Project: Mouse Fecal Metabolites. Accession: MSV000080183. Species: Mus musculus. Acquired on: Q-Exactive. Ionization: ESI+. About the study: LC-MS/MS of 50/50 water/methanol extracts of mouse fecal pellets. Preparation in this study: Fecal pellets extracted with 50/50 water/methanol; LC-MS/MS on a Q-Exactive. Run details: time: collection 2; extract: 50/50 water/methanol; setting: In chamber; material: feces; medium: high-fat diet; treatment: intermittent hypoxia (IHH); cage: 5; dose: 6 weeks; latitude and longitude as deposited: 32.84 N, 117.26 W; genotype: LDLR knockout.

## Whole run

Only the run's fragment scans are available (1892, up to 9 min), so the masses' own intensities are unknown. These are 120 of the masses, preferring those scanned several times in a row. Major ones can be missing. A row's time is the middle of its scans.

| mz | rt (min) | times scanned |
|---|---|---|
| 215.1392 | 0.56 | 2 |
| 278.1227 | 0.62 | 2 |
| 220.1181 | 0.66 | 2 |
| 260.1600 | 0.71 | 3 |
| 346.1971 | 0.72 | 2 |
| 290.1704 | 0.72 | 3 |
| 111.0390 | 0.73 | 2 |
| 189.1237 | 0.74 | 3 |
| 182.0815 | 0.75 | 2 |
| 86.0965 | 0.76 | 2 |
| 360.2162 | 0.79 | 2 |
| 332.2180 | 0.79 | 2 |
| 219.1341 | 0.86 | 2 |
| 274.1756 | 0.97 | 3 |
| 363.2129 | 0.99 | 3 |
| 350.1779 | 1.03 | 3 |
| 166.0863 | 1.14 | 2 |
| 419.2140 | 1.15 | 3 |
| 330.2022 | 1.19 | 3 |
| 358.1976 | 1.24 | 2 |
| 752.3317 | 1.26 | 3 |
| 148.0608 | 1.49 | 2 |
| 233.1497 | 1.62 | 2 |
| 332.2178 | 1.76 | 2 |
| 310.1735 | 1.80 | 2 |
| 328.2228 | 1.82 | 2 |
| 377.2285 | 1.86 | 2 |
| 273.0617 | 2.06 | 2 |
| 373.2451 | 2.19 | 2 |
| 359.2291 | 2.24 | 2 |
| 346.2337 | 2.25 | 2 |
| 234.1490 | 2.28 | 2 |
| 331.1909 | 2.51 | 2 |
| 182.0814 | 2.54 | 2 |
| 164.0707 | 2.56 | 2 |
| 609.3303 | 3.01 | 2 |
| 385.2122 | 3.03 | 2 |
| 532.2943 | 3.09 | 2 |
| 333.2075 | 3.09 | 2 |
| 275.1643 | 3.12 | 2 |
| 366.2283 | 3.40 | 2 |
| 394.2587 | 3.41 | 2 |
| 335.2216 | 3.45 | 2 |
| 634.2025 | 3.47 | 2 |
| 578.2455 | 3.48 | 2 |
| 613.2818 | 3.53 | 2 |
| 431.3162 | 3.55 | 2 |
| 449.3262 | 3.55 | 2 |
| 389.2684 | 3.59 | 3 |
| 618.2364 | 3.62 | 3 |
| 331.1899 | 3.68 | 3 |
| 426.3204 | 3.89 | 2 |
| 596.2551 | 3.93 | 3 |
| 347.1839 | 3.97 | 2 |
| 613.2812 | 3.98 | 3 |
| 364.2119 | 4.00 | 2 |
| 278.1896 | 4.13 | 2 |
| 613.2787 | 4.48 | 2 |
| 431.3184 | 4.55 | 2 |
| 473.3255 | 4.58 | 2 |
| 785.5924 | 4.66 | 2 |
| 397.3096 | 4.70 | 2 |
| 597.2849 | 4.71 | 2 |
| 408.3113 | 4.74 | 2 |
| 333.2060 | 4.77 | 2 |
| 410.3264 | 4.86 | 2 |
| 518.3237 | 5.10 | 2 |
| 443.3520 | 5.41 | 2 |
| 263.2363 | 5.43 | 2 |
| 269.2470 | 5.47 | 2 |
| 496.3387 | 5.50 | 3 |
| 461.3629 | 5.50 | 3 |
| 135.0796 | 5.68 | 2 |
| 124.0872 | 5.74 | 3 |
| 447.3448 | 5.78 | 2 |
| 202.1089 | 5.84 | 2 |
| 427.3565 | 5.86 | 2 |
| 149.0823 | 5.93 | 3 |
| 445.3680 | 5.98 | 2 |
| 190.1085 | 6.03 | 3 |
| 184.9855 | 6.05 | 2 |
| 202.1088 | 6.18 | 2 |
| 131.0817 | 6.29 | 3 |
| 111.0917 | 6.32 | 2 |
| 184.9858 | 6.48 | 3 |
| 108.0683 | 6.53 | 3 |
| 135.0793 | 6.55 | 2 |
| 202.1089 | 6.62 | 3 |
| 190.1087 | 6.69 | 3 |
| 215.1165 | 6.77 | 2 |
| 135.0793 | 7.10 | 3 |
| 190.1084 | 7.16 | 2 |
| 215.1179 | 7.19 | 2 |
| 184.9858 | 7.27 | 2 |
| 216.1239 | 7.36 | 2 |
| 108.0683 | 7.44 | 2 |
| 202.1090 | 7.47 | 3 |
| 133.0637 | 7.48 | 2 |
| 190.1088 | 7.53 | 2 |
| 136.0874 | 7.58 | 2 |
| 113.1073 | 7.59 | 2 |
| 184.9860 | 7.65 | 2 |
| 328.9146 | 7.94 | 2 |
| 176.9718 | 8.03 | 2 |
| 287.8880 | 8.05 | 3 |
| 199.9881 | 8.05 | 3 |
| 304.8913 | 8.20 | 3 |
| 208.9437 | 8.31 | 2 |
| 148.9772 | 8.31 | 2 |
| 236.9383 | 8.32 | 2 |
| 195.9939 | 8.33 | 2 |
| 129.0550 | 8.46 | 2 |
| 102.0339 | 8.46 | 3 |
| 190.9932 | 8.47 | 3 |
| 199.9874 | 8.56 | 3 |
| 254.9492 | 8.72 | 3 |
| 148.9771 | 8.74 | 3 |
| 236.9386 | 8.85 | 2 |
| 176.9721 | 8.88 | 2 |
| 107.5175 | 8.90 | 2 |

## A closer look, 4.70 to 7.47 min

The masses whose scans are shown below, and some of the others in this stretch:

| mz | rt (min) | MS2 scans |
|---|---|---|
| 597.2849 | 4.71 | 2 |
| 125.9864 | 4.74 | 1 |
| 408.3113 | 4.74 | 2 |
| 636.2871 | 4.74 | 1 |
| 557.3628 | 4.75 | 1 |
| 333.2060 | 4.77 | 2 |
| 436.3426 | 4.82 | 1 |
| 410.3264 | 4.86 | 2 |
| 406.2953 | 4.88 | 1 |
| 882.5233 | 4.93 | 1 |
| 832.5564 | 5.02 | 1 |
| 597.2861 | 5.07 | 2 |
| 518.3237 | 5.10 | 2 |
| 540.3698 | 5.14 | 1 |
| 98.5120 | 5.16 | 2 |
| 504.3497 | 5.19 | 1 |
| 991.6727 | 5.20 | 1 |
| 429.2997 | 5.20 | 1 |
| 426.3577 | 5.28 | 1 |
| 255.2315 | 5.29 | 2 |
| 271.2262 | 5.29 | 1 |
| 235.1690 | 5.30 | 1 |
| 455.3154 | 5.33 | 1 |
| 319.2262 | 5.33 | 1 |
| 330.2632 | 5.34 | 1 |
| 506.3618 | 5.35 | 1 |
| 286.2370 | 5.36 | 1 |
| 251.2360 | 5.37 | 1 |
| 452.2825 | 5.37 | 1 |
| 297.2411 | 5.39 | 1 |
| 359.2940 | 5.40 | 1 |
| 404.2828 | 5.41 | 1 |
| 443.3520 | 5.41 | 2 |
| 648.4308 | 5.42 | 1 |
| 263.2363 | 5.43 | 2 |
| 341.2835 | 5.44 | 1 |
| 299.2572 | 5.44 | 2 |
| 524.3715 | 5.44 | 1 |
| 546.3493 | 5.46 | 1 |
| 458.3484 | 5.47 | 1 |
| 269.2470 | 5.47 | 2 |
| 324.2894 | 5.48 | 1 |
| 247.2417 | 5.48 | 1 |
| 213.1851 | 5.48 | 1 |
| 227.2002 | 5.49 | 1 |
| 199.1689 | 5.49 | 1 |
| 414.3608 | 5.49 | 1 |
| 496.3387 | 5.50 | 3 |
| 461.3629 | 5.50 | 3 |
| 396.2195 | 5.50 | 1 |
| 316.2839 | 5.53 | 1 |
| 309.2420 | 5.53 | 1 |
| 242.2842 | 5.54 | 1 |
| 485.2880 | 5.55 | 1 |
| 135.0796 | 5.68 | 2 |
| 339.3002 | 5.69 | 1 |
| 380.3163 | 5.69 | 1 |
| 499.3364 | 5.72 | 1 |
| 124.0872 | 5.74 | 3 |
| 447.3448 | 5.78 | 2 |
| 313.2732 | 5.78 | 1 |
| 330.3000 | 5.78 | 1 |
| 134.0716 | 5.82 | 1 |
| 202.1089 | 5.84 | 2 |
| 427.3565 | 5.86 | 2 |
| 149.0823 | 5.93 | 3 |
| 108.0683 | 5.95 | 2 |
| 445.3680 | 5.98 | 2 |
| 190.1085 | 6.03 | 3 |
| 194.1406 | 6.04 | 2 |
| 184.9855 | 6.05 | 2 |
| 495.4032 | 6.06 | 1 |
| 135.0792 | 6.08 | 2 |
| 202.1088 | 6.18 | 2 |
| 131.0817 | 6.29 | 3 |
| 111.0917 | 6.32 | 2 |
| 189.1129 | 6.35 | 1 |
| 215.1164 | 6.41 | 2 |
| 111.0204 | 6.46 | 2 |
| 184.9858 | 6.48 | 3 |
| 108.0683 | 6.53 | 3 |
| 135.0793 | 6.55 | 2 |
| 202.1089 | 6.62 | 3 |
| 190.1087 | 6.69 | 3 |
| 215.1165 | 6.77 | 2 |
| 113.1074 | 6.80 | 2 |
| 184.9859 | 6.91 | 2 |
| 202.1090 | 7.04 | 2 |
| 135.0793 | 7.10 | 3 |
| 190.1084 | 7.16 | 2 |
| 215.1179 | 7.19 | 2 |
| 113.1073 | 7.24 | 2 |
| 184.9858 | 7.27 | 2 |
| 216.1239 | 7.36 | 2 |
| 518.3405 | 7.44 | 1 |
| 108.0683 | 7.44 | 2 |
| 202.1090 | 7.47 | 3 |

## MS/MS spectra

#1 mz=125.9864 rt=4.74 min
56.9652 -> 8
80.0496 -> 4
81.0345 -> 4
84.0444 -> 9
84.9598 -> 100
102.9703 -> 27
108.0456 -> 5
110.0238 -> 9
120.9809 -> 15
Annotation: Reads as calcium adduct ion (CaC3H4NO2+). (p = 0.65)

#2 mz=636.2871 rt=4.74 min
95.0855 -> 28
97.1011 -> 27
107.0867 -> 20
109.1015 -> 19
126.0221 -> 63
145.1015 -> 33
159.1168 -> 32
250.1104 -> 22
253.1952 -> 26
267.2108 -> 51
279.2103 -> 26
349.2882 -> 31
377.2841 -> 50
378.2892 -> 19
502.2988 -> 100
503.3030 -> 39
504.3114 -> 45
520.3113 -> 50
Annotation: By mass alone: 159.1168 C12H15+, 145.1015 C11H13+, 109.1015 C8H13+, 107.0867 C8H11+, 97.1011 C7H13+, 95.0855 C7H11+. No confident formula. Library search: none.

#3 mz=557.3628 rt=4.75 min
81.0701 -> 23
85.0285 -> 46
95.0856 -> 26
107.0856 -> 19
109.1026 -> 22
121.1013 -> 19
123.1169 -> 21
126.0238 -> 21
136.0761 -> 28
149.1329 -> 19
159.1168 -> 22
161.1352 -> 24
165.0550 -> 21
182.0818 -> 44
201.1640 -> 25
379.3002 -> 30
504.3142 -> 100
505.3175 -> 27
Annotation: Ion formula probably C29H53N2O6S+. Another ion of the same compound would help confirm this. (p = 0.88).
Annotated peaks:
  504.3142: C29H46NO4S+
  201.1640: C15H21+
  182.0818: C9H12NO3+
  165.0550: C9H9O3+
  161.1352: C9H21S+
  159.1168: C12H15+
  149.1329: C11H17+
  136.0761: C8H10NO+
  126.0238: C5H6N2S+•
  123.1169: C9H15+
  121.1013: C9H13+
  107.0856: C8H11+
  95.0856: C7H11+
  85.0285: C4H5O2+
  81.0701: C6H9+

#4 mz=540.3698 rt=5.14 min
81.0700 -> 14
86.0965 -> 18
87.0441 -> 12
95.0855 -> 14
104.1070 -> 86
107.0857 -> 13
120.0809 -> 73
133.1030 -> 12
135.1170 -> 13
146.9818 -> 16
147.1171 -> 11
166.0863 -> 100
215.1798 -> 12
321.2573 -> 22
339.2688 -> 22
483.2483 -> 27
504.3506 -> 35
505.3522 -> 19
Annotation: [M+H]+ of C33H49NO5. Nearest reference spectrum Phenylalanine conjugated chenodeoxycholic acid, CC(CCC(=O)NC(Cc1ccccc1)C(=O)O)C1CCC2C3C(O)CC4CC(O)CCC4(C)C3CCC12C; the fit is partial, so an isomer is as likely. Alternative with the same formula: Phe-HDCA (CC(CCC(=O)NC(Cc1ccccc1)C(=O)O)C1CCC2C3CC(O)C4CC(O)CCC4(C)C3CCC12C).
Annotated peaks:
  505.3522: C33H47NO3+•
  504.3506: C33H46NO3+
  339.2688: C24H35O+
  321.2573: C24H33+
  215.1798: C16H23+
  166.0863: C9H12NO2+
  147.1171: C11H15+
  135.1170: C10H15+
  120.0809: C8H10N+
  107.0857: C8H11+
  104.1070: C5H14NO+
  95.0855: C7H11+
  81.0700: C6H9+

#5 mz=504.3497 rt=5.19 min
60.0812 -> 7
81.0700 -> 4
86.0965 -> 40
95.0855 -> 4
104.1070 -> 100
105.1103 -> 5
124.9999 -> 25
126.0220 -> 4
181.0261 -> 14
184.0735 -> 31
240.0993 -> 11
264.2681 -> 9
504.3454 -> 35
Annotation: Comes out with scan 4, and the two masses fit one molecule, C33H49NO5, as [M+H]+ there and [M+H-2H2O]+ here. Going by this scan only: By mass alone: 104.1070 C5H14NO+, 86.0965 C5H12N+, 60.0812 C3H10N+. No confident formula. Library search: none.

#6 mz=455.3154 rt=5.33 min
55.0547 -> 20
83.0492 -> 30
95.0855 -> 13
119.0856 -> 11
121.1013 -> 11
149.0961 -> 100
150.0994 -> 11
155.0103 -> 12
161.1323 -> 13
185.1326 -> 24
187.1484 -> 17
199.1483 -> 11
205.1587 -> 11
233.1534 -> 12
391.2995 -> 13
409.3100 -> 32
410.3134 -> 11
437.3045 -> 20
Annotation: Composition C29H43O4+; not identified further. (p = 0.97).
Annotated peaks:
  437.3045: C29H41O3+
  409.3100: C28H41O2+
  391.2995: C28H39O+
  233.1534: C15H21O2+
  205.1587: C14H21O+
  199.1483: C15H19+
  187.1484: C14H19+
  185.1326: C14H17+
  161.1323: C12H17+
  149.0961: C10H13O+
  121.1013: C9H13+
  119.0856: C9H11+
  95.0855: C7H11+
  83.0492: C5H7O+
  55.0547: C4H7+

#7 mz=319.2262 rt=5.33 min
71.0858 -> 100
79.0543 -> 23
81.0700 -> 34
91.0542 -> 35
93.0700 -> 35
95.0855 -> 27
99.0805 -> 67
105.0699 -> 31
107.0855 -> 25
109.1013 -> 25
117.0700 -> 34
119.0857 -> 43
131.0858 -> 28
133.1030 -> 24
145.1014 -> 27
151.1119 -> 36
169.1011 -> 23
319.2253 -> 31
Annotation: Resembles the [M+H-H2O]+ spectrum of FA 20:4;O (m/z 303.2319); the precursor differs by +O. (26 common, 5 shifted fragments) That gives C20H31O3+. The formula is firmer than the structure.
Annotated peaks:
  319.2253: precursor
  151.1119: C10H15O+
  145.1014: C11H13+
  131.0858: C10H11+
  119.0857: C9H11+
  117.0700: C9H9+
  109.1013: C8H13+
  107.0855: C8H11+
  105.0699: C8H9+
  99.0805: C6H11O+
  95.0855: C7H11+
  93.0700: C7H9+
  91.0542: C7H7+
  81.0700: C6H9+
  79.0543: C6H7+
  71.0858: C5H11+

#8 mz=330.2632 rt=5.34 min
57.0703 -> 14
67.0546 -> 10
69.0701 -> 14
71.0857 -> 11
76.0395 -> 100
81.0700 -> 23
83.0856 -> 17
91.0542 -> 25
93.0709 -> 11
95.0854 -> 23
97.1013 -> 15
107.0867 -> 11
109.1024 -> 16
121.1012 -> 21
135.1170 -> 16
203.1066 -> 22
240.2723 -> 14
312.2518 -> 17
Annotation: Tentative: 3-hydroxyhexadecanoyl glycine (C18H35NO4, [M+H]+), CCCCCCCCCCCCCC(O)CC(=O)NCC(=O)O, or a close isomer. Chain, branch and double-bond positions are not determined.
Annotated peaks:
  312.2518: C18H34NO3+
  135.1170: C10H15+
  121.1012: C9H13+
  109.1024: C8H13+
  107.0867: C8H11+
  97.1013: C7H13+
  95.0854: C7H11+
  93.0709: C7H9+
  83.0856: C6H11+
  81.0700: C6H9+
  76.0395: C2H6NO2+
  71.0857: C5H11+
  69.0701: C5H9+
  67.0546: C5H7+
  57.0703: C4H9+

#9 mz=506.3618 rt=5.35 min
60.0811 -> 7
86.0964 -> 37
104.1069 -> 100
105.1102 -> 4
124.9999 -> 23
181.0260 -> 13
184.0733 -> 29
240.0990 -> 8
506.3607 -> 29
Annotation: Lipid LPC O-18:2 (C26H52NO6P, [M+H]+); chains and positions are not fixed. (p = 0.93).
Annotated peaks:
  506.3607: precursor
  240.0990: C8H19NO5P+
  184.0733: C5H15NO4P+
  181.0260: C5H10O5P+
  124.9999: C2H6O4P+
  104.1069: C5H14NO+
  86.0964: C5H12N+
  60.0811: C3H10N+

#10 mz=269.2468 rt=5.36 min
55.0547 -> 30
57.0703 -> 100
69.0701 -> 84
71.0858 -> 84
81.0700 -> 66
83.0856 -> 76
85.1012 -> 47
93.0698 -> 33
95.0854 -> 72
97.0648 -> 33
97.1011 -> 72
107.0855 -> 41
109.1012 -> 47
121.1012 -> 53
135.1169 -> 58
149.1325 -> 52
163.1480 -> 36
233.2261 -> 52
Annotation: Composition C17H33O2+; not identified further. (p = 1.00).
Annotated peaks:
  233.2261: C17H29+
  135.1169: C10H15+
  121.1012: C9H13+
  109.1012: C8H13+
  107.0855: C8H11+
  97.1011: C7H13+
  97.0648: C6H9O+
  95.0854: C7H11+
  93.0698: C7H9+
  85.1012: C6H13+
  83.0856: C6H11+
  81.0700: C6H9+
  71.0858: C5H11+
  69.0701: C5H9+
  57.0703: C4H9+
  55.0547: C4H7+
Possible structures for C17H34O3 [M+H-H2O]+ (probability):
  7% methyl 7-hydroxyhexadecanoate, CCCCCCCCCC(O)CCCCCC(=O)OC
  7% methyl 10-hydroxyhexadecanoate, CCCCCCC(O)CCCCCCCCC(=O)OC
  6% methyl 8-hydroxyhexadecanoate, CCCCCCCCC(O)CCCCCCC(=O)OC
  5% methyl 6-hydroxyhexadecanoate, CCCCCCCCCCC(O)CCCCC(=O)OC
  3% methyl 9-hydroxyhexadecanoate, CCCCCCCC(O)CCCCCCCC(=O)OC
  72% none of these

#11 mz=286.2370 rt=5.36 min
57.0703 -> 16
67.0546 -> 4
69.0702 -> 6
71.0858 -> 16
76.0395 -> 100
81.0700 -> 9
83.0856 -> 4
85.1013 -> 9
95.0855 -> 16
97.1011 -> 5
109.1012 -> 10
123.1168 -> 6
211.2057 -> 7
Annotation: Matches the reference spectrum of Gly-C14:0. Formula C16H31NO3, ion [M+H]+, structure CCCCCCCCCCCCCC(=O)NCC(=O)O. Chain, branch and double-bond positions are not determined.
Annotated peaks:
  123.1168: C9H15+
  109.1012: C8H13+
  97.1011: C7H13+
  95.0855: C7H11+
  85.1013: C6H13+
  83.0856: C6H11+
  81.0700: C6H9+
  76.0395: C2H6NO2+
  71.0858: C5H11+
  69.0702: C5H9+
  67.0546: C5H7+
  57.0703: C4H9+

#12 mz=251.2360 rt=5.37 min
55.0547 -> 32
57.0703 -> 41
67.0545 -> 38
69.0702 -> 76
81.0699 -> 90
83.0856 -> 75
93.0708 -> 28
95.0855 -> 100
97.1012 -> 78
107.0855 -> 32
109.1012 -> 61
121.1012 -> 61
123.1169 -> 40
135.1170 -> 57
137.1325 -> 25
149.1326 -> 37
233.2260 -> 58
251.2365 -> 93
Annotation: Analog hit: FA 18:1 | [M+H-H2O]+ | delta -14.0157 | -CH2. (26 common, 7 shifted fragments) Ion formula C17H31O+.
Annotated peaks:
  251.2365: precursor
  233.2260: C17H29+
  149.1326: C11H17+
  137.1325: C10H17+
  135.1170: C10H15+
  123.1169: C9H15+
  121.1012: C9H13+
  109.1012: C8H13+
  107.0855: C8H11+
  97.1012: C7H13+
  95.0855: C7H11+
  93.0708: C7H9+
  83.0856: C6H11+
  81.0699: C6H9+
  69.0702: C5H9+
  67.0545: C5H7+
  57.0703: C4H9+
  55.0547: C4H7+

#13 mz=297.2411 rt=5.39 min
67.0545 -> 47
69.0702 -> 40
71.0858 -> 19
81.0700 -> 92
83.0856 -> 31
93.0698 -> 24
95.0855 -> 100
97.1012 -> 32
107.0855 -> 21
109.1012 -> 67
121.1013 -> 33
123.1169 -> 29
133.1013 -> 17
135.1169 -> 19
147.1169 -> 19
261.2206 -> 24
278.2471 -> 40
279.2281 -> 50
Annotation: Composition C18H33O3+; not identified further. (p = 1.00).
Annotated peaks:
  261.2206: C18H29O+
  147.1169: C11H15+
  135.1169: C10H15+
  133.1013: C10H13+
  123.1169: C9H15+
  121.1013: C9H13+
  109.1012: C8H13+
  107.0855: C8H11+
  97.1012: C7H13+
  95.0855: C7H11+
  93.0698: C7H9+
  83.0856: C6H11+
  81.0700: C6H9+
  71.0858: C5H11+
  69.0702: C5H9+
  67.0545: C5H7+

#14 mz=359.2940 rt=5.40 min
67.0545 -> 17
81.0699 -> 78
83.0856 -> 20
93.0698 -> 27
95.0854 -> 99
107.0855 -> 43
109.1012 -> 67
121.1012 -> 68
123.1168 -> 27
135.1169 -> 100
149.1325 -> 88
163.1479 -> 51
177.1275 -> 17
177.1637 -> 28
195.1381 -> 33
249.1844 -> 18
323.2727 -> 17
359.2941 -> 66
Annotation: Composition C24H39O2+; not identified further. (p = 1.00). Class: Steroids and steroid derivatives.
Annotated peaks:
  359.2941: precursor
  323.2727: C24H35+
  249.1844: C16H25O2+
  195.1381: C12H19O2+
  177.1637: C13H21+
  177.1275: C12H17O+
  163.1479: C12H19+
  149.1325: C11H17+
  135.1169: C10H15+
  123.1168: C9H15+
  121.1012: C9H13+
  109.1012: C8H13+
  107.0855: C8H11+
  95.0854: C7H11+
  93.0698: C7H9+
  83.0856: C6H11+
  81.0699: C6H9+
  67.0545: C5H7+

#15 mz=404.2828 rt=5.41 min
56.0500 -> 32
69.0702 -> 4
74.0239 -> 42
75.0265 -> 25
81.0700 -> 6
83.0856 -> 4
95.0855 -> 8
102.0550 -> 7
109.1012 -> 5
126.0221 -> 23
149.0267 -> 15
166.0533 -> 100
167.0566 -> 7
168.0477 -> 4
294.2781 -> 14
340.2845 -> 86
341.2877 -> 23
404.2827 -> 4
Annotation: Ion C21H42NO4S+, likely [M+H]+ of C21H41NO4S; structure open. (p = 0.98). Class: Carboxylic acids and derivatives.
Annotated peaks:
  404.2827: precursor
  340.2845: C20H38NO3+
  294.2781: C19H36NO+
  166.0533: C5H12NO3S+
  149.0267: C5H9O3S+
  126.0221: C2H8NO3S+
  109.1012: C8H13+
  102.0550: C4H8NO2+
  95.0855: C7H11+
  81.0700: C6H9+
  75.0265: C3H7S+
  74.0239: C2H4NO2+
  69.0702: C5H9+
  56.0500: C3H6N+
Possible structures for C21H41NO4S [M+H]+ (probability):
  15% 2-(hexadecanoylamino)-4-methylsulfinylbutanoic acid, CCCCCCCCCCCCCCCC(=O)NC(CCS(C)=O)C(=O)O (in silico)
  85% none of these

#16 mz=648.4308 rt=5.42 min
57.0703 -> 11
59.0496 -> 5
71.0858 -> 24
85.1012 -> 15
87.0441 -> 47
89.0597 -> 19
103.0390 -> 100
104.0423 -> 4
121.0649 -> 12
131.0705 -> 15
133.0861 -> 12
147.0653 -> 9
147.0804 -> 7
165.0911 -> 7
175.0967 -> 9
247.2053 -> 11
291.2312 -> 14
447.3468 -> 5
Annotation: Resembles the [M+NH4]+ spectrum of Nonoxynol-9 (CCCCCCCCCc1ccc(OCCOCCOCCOCCOCCOCCOCCOCCOCCO)cc1, m/z 634.4525); the precursor differs by +O -H2. 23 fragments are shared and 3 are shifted. Formula C33H58O11, [M+NH4]+. Likely change: CH2 oxidized to a carbonyl. The link is tentative.
Annotated peaks:
  291.2312: C19H31O2+
  247.2053: C17H27O+
  175.0967: C8H15O4+
  165.0911: C10H13O2+
  147.0804: C10H11O+
  147.0653: C6H11O4+
  133.0861: C6H13O3+
  131.0705: C6H11O3+
  121.0649: C8H9O+
  103.0390: C4H7O3+
  89.0597: C4H9O2+
  87.0441: C4H7O2+
  85.1012: C6H13+
  71.0858: C5H11+
  57.0703: C4H9+

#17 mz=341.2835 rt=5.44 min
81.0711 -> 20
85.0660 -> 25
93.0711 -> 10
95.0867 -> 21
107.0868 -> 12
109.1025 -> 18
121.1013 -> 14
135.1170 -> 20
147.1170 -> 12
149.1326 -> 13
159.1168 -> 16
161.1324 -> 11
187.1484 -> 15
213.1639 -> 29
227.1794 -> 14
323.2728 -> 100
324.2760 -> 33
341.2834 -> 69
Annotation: Composition C24H37O+; not identified further. (p = 1.00). Class: Steroids and steroid derivatives.
Annotated peaks:
  341.2834: precursor
  323.2728: C24H35+
  227.1794: C17H23+
  213.1639: C16H21+
  187.1484: C14H19+
  161.1324: C12H17+
  159.1168: C12H15+
  149.1326: C11H17+
  147.1170: C11H15+
  135.1170: C10H15+
  121.1013: C9H13+
  95.0867: C7H11+
  93.0711: C7H9+
  85.0660: C5H9O+
  81.0711: C6H9+

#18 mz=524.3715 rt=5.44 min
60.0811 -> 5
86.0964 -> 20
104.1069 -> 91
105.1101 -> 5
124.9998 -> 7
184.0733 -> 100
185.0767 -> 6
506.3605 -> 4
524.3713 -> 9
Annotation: LPC 18:0, C26H54NO7P, [M+H]+; lysophosphatidylcholine by its class-specific fragments. Branching and the place of the chain on the backbone are not determined.
Annotated peaks:
  524.3713: precursor
  184.0733: C5H15NO4P+
  124.9998: C2H6O4P+
  104.1069: C5H14NO+
  86.0964: C5H12N+
  60.0811: C3H10N+

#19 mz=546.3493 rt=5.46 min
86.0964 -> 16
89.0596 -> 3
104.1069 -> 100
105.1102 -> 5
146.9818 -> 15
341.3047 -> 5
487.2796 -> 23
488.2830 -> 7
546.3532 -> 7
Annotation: Appears at about the same time as scan 18, and together they fit one molecule, C26H54NO7P, as [M+H]+ there and [M+Na]+ here. Lipid LPC 18:0 (C26H54NO7P, [M+Na]+), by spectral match.
Annotated peaks:
  546.3532: precursor
  487.2796: C23H45NaO7P+
  341.3047: C21H41O3+
  146.9818: C2H5NaO4P+
  104.1069: C5H14NO+
  86.0964: C5H12N+

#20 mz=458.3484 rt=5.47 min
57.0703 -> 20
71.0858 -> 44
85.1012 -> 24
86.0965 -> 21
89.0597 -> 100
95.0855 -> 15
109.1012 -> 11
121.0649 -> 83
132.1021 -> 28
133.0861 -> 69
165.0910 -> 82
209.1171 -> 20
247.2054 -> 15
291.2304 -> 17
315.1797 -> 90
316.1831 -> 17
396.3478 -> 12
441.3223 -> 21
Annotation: Composition C25H48NO6+; not identified further. (p = 1.00). Class: Benzene and substituted derivatives.
Annotated peaks:
  441.3223: C25H45O6+
  396.3478: C24H46NO3+
  315.1797: C16H27O6+
  247.2054: C17H27O+
  209.1171: C12H17O3+
  165.0910: C10H13O2+
  121.0649: C8H9O+
  109.1012: C8H13+
  95.0855: C7H11+
  85.1012: C6H13+
  71.0858: C5H11+
  57.0703: C4H9+

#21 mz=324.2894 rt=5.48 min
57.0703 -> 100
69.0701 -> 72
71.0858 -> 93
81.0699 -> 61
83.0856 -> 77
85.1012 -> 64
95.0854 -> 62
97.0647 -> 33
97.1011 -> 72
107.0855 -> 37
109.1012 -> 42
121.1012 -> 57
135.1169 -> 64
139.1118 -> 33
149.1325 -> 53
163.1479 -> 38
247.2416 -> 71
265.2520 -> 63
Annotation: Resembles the [M+H]+ spectrum of FA 18:1 amide (m/z 282.2791); the precursor differs by +C2H2O. (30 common, 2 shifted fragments) Formula C20H37NO2, [M+H]+. Reads as an acetyl group added. The link is tentative.
Annotated peaks:
  265.2520: C18H33O+
  247.2416: C18H31+
  163.1479: C12H19+
  149.1325: C11H17+
  139.1118: C9H15O+
  135.1169: C10H15+
  121.1012: C9H13+
  109.1012: C8H13+
  107.0855: C8H11+
  97.1011: C7H13+
  97.0647: C6H9O+
  95.0854: C7H11+
  85.1012: C6H13+
  83.0856: C6H11+
  81.0699: C6H9+
  71.0858: C5H11+
  69.0701: C5H9+
  57.0703: C4H9+

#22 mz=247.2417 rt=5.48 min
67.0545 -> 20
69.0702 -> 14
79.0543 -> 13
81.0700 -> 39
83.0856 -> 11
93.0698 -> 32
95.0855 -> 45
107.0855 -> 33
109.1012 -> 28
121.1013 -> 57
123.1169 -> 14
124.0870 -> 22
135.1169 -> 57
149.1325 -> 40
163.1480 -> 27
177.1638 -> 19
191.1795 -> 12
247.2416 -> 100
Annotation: Composition C18H31+; not identified further. (p = 1.00).
Annotated peaks:
  247.2416: precursor
  191.1795: C14H23+
  177.1638: C13H21+
  163.1480: C12H19+
  149.1325: C11H17+
  135.1169: C10H15+
  123.1169: C9H15+
  121.1013: C9H13+
  109.1012: C8H13+
  107.0855: C8H11+
  95.0855: C7H11+
  93.0698: C7H9+
  83.0856: C6H11+
  81.0700: C6H9+
  79.0543: C6H7+
  69.0702: C5H9+
  67.0545: C5H7+

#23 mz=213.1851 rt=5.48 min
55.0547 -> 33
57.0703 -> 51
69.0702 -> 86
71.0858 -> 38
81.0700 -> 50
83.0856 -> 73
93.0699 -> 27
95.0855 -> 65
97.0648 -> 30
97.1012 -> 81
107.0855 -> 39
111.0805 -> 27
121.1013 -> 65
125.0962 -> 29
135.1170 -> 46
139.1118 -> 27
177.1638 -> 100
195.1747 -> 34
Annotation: Composition C13H25O2+; not identified further. (p = 1.00).
Annotated peaks:
  195.1747: C13H23O+
  177.1638: C13H21+
  139.1118: C9H15O+
  135.1170: C10H15+
  125.0962: C8H13O+
  111.0805: C7H11O+
  107.0855: C8H11+
  97.1012: C7H13+
  97.0648: C6H9O+
  95.0855: C7H11+
  93.0699: C7H9+
  83.0856: C6H11+
  81.0700: C6H9+
  71.0858: C5H11+
  69.0702: C5H9+
  57.0703: C4H9+
  55.0547: C4H7+
Possible structures (probability):
  4% 13-Hydroxytridecanoic acid, O=C(O)CCCCCCCCCCCCO as [M+H-H2O]+
  4% delta-Tridecalactone, CCCCCCCCC1CCCC(=O)O1 as [M+H]+
  3% 8-hydroxytridecanoic acid, CCCCCC(O)CCCCCCC(=O)O as [M+H-H2O]+
  89% none of these

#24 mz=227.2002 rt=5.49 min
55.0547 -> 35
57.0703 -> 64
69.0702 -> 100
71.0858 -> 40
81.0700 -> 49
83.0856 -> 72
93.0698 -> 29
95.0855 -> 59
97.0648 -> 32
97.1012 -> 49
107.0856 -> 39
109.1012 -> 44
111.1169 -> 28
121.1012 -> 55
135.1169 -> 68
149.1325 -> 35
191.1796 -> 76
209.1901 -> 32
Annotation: Composition C14H27O2+; not identified further. (p = 1.00).
Annotated peaks:
  209.1901: C14H25O+
  191.1796: C14H23+
  149.1325: C11H17+
  121.1012: C9H13+
  111.1169: C8H15+
  109.1012: C8H13+
  107.0856: C8H11+
  97.1012: C7H13+
  97.0648: C6H9O+
  95.0855: C7H11+
  93.0698: C7H9+
  83.0856: C6H11+
  81.0700: C6H9+
  71.0858: C5H11+
  69.0702: C5H9+
  57.0703: C4H9+
  55.0547: C4H7+

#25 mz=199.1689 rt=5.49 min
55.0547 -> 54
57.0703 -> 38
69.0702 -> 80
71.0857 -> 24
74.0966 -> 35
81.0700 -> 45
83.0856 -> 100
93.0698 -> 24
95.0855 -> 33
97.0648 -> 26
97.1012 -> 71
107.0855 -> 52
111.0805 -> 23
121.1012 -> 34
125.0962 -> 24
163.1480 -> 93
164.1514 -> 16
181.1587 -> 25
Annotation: Composition C12H23O2+; not identified further. (p = 1.00).
Annotated peaks:
  181.1587: C12H21O+
  163.1480: C12H19+
  125.0962: C8H13O+
  121.1012: C9H13+
  111.0805: C7H11O+
  107.0855: C8H11+
  97.1012: C7H13+
  97.0648: C6H9O+
  95.0855: C7H11+
  93.0698: C7H9+
  83.0856: C6H11+
  81.0700: C6H9+
  71.0857: C5H11+
  69.0702: C5H9+
  57.0703: C4H9+
  55.0547: C4H7+

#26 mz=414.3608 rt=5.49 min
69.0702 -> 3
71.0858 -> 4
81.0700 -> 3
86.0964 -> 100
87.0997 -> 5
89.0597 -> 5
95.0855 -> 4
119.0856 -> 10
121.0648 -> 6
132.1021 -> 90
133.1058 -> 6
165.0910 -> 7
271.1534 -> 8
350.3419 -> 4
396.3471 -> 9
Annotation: Composition C24H48NO4+; not identified further. (p = 1.00). Class: Carboxylic acids and derivatives.
Annotated peaks:
  396.3471: C24H46NO3+
  350.3419: C23H44NO+
  165.0910: C10H13O2+
  132.1021: C6H14NO2+
  121.0648: C8H9O+
  119.0856: C9H11+
  95.0855: C7H11+
  86.0964: C5H12N+

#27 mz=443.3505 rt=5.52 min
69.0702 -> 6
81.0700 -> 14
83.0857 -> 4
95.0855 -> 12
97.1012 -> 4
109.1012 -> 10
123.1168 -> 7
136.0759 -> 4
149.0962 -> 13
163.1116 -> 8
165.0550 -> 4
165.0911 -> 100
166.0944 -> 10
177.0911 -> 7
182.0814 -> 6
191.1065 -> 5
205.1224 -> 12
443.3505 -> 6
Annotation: Composition C29H47O3+; not identified further. (p = 1.00).
Annotated peaks:
  443.3505: precursor
  205.1224: C13H17O2+
  191.1065: C12H15O2+
  177.0911: C11H13O2+
  165.0911: C10H13O2+
  163.1116: C11H15O+
  149.0962: C10H13O+
  123.1168: C9H15+
  109.1012: C8H13+
  95.0855: C7H11+
  81.0700: C6H9+
  69.0702: C5H9+
Possible structures (probability):
  14% 13'-carboxy-alpha-tocopherol, Cc1c(C)c2c(c(C)c1O)CCC(C)(CCCC(C)CCCC(C)CCCC(C)C(=O)O)O2 as [M+H-H2O]+
  13% CC(C)=CCCC(C)=CCCC(C)=CCCC(C)(O)CCc1c(C)c(O)c(C)c(C)c1O as [M+H]+
  73% none of these

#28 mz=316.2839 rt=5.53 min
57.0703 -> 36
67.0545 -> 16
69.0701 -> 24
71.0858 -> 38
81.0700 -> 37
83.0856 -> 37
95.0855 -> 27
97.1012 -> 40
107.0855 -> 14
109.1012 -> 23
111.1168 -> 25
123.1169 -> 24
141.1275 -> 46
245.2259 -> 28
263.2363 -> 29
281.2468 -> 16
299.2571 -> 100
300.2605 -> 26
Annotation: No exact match. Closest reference: Neodihydroprotolichesterinic acid, CC1C(=O)OC(CCCCCCCCCC(C)(C)C)C1C(=O)O ([M+NH4]+ 344.2795), shifted by -27.9949 (-CO). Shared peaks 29, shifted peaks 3. That gives C18H34O3 ([M+NH4]+). The link is tentative.
Annotated peaks:
  299.2571: C18H35O3+
  281.2468: C18H33O2+
  263.2363: C18H31O+
  245.2259: C18H29+
  123.1169: C9H15+
  111.1168: C8H15+
  109.1012: C8H13+
  107.0855: C8H11+
  97.1012: C7H13+
  95.0855: C7H11+
  83.0856: C6H11+
  81.0700: C6H9+
  71.0858: C5H11+
  69.0701: C5H9+
  67.0545: C5H7+
  57.0703: C4H9+

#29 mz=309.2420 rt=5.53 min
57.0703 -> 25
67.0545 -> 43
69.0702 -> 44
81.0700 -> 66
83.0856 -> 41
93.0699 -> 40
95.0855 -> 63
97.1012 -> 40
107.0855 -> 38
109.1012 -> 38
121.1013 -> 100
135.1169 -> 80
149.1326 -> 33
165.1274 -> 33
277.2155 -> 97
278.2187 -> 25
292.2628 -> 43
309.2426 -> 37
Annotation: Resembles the [M+H-H2O]+ spectrum of FA 18:1;O methyl ester (m/z 295.2632); the precursor differs by +O -H2. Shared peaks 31, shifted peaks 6. That gives C19H33O3+. Probably CH2 oxidized to a carbonyl; the site is not known. Treat the relationship as a lead only.
Annotated peaks:
  309.2426: precursor
  277.2155: C18H29O2+
  165.1274: C11H17O+
  149.1326: C11H17+
  135.1169: C10H15+
  121.1013: C9H13+
  109.1012: C8H13+
  107.0855: C8H11+
  97.1012: C7H13+
  95.0855: C7H11+
  93.0699: C7H9+
  83.0856: C6H11+
  81.0700: C6H9+
  69.0702: C5H9+
  67.0545: C5H7+
  57.0703: C4H9+

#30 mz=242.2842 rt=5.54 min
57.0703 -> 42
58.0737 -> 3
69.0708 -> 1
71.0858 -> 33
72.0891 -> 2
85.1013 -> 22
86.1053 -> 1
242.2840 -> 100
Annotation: Composition C16H36N+; not identified further. (p = 1.00).
Annotated peaks:
  242.2840: precursor
  85.1013: C6H13+
  71.0858: C5H11+
  57.0703: C4H9+

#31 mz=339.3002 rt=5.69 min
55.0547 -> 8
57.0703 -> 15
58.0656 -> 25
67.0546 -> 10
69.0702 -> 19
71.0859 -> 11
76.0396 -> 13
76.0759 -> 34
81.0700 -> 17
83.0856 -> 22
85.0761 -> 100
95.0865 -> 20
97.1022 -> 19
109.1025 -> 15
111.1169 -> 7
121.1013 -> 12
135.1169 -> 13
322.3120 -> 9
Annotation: By mass alone: 135.1169 C10H15+, 121.1013 C9H13+, 111.1169 C8H15+, 97.1022 C7H13+, 95.0865 C7H11+, 85.0761 C4H9N2+, 83.0856 C6H11+, 81.0700 C6H9+, 76.0759 C3H10NO+, 76.0396 C2H6NO2+, 71.0859 C5H11+, 69.0702 C5H9+, 67.0546 C5H7+, 58.0656 C3H8N+, 57.0703 C4H9+, 55.0547 C4H7+. Formula candidates: C20H39N2O2+, score 0.45. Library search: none.

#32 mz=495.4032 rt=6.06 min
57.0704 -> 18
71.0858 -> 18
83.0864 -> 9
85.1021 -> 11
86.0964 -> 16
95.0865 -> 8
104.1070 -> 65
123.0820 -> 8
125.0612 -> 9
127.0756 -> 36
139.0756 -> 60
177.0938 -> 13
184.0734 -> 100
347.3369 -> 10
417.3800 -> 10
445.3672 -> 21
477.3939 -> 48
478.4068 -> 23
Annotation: Neutral losses: H2O to 477.3939. By mass alone: 104.1070 C5H14NO+, 95.0865 C7H11+, 86.0964 C5H12N+, 85.1021 C6H13+, 83.0864 C6H11+, 71.0858 C5H11+, 57.0704 C4H9+. No confident formula. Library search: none.

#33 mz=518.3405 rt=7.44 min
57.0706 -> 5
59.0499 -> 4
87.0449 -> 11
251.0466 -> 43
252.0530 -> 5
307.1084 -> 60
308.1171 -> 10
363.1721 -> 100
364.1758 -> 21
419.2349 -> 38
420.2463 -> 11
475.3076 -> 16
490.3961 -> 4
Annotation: Ion formula probably C30H49NO4P+. (p = 0.70).
Annotated peaks:
  419.2349: C24H36O4P+
  363.1721: C20H28O4P+
  307.1084: C16H20O4P+
  251.0466: C12H12O4P+
  57.0706: C4H9+
Possible structures for C30H45O4P [M+NH4]+ (probability):
  18% C=COP(=O)(Oc1ccc(C(C)(C)C)cc1C(C)(C)C)Oc1ccc(C(C)(C)C)cc1C(C)(C)C (in silico)
  82% none of these

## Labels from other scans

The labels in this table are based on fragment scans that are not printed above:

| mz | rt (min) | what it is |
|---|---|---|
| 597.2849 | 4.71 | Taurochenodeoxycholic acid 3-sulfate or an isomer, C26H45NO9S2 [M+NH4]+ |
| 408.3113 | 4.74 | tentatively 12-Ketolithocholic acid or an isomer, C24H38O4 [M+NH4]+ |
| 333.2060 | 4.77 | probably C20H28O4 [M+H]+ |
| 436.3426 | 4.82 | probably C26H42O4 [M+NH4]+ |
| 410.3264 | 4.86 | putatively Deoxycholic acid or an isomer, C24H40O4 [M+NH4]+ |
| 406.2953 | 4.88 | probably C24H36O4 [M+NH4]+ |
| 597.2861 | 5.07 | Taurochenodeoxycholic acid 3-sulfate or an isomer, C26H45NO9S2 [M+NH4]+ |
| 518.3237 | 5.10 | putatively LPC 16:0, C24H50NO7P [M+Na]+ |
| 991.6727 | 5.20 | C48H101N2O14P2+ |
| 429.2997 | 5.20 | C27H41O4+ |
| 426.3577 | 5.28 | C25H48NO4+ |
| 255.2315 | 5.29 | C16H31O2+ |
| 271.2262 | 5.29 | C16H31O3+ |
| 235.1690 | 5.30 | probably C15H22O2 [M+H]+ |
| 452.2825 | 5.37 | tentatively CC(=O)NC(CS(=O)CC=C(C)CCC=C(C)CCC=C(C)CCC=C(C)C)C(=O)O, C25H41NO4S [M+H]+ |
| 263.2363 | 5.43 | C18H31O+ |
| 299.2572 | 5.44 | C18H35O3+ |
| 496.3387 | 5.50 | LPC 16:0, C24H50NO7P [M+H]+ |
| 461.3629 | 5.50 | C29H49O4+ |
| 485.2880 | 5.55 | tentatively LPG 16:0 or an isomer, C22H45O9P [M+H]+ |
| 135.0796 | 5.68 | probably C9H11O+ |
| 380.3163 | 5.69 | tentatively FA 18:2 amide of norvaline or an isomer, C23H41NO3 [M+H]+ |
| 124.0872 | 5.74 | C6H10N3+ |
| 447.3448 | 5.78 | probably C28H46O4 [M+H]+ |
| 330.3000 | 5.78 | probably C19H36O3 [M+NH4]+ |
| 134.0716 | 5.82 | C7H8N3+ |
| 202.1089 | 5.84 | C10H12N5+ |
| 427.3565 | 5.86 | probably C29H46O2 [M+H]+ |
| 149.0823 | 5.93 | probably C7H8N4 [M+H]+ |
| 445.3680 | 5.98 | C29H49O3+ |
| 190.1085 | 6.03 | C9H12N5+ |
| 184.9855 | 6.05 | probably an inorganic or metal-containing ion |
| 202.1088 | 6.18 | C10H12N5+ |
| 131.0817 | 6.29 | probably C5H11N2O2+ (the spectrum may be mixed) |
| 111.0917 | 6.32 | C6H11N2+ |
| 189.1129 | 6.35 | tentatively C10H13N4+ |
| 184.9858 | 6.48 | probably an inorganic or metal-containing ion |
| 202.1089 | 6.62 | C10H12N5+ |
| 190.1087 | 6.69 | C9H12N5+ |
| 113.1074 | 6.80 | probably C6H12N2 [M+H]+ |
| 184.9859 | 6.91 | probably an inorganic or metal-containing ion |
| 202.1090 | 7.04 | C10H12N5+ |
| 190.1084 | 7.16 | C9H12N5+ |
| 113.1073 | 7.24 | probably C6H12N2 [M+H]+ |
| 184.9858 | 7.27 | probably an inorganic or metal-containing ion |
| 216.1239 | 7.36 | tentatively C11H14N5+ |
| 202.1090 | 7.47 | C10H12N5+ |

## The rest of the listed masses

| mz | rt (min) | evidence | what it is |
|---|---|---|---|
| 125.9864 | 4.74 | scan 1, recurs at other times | probably a calcium adduct ion (perhaps background, or a peak's tail) |
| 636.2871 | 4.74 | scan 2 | unlabelled |
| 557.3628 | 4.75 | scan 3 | tentatively C29H53N2O6S+ |
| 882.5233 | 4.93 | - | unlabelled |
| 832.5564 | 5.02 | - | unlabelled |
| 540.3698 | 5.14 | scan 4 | tentatively Phenylalanine conjugated chenodeoxycholic acid or an isomer, C33H49NO5 [M+H]+ |
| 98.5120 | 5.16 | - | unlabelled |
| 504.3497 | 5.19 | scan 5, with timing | probably [M+H-2H2O]+ of the molecule that gives 540.3698 (C33H49NO5) |
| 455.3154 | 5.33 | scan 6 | C29H43O4+ |
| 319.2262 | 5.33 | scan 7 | C20H31O3+ |
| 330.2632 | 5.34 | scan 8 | tentatively 3-hydroxyhexadecanoyl glycine or an isomer, C18H35NO4 [M+H]+ |
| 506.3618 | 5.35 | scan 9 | LPC O-18:2, C26H52NO6P [M+H]+ |
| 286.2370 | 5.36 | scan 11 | putatively Gly-C14:0 or an isomer, C16H31NO3 [M+H]+ |
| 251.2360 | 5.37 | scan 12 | C17H31O+ |
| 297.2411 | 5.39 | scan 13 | C18H33O3+ |
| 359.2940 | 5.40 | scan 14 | C24H39O2+ |
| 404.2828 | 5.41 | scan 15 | probably C21H41NO4S [M+H]+ |
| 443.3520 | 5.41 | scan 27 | C29H47O3+ |
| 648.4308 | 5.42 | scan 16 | probably C33H58O11 [M+NH4]+ |
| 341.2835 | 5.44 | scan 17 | C24H37O+ |
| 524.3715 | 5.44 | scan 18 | LPC 18:0, C26H54NO7P [M+H]+ |
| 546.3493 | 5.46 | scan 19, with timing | probably [M+Na]+ of the molecule that gives 524.3715 (LPC 18:0) |
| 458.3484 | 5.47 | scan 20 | C25H48NO6+ |
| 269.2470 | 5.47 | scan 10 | C17H33O2+ |
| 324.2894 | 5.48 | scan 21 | probably C20H37NO2 [M+H]+ |
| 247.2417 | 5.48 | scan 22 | C18H31+ |
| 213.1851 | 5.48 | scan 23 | C13H25O2+ |
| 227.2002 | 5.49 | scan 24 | C14H27O2+ |
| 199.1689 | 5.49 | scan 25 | C12H23O2+ |
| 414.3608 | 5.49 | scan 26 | C24H48NO4+ |
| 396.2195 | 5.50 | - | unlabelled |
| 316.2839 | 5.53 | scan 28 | probably C18H34O3 [M+NH4]+ |
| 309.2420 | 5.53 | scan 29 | C19H33O3+ |
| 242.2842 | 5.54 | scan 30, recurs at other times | C16H36N+ (perhaps background, or a peak's tail) |
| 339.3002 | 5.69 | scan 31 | unlabelled |
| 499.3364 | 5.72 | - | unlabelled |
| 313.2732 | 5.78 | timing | probably [M+H]+ of the molecule that gives 330.3000 (C19H36O3) |
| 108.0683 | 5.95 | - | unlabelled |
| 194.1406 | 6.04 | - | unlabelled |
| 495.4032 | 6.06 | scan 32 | unlabelled |
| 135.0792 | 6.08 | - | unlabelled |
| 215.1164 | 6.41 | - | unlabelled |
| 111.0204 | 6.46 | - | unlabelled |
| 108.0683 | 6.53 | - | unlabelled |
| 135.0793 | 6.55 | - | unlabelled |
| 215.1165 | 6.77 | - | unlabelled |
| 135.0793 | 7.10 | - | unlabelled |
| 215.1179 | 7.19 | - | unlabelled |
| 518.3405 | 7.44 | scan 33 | tentatively C30H49NO4P+ |
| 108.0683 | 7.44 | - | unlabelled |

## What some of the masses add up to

- At 5.14 min, 2 masses probably come from one molecule, tentatively Phenylalanine conjugated chenodeoxycholic acid or an isomer (C33H49NO5): 540.3698 [M+H]+ and 504.3497 [M+H-2H2O]+.
- At 5.44 min, 2 masses probably come from one molecule, LPC 18:0 (C26H54NO7P): 524.3715 [M+H]+ and 546.3493 [M+Na]+.
- At 5.78 min, 2 masses probably come from one molecule, C19H36O3: 330.3000 [M+NH4]+ and 313.2732 [M+H]+.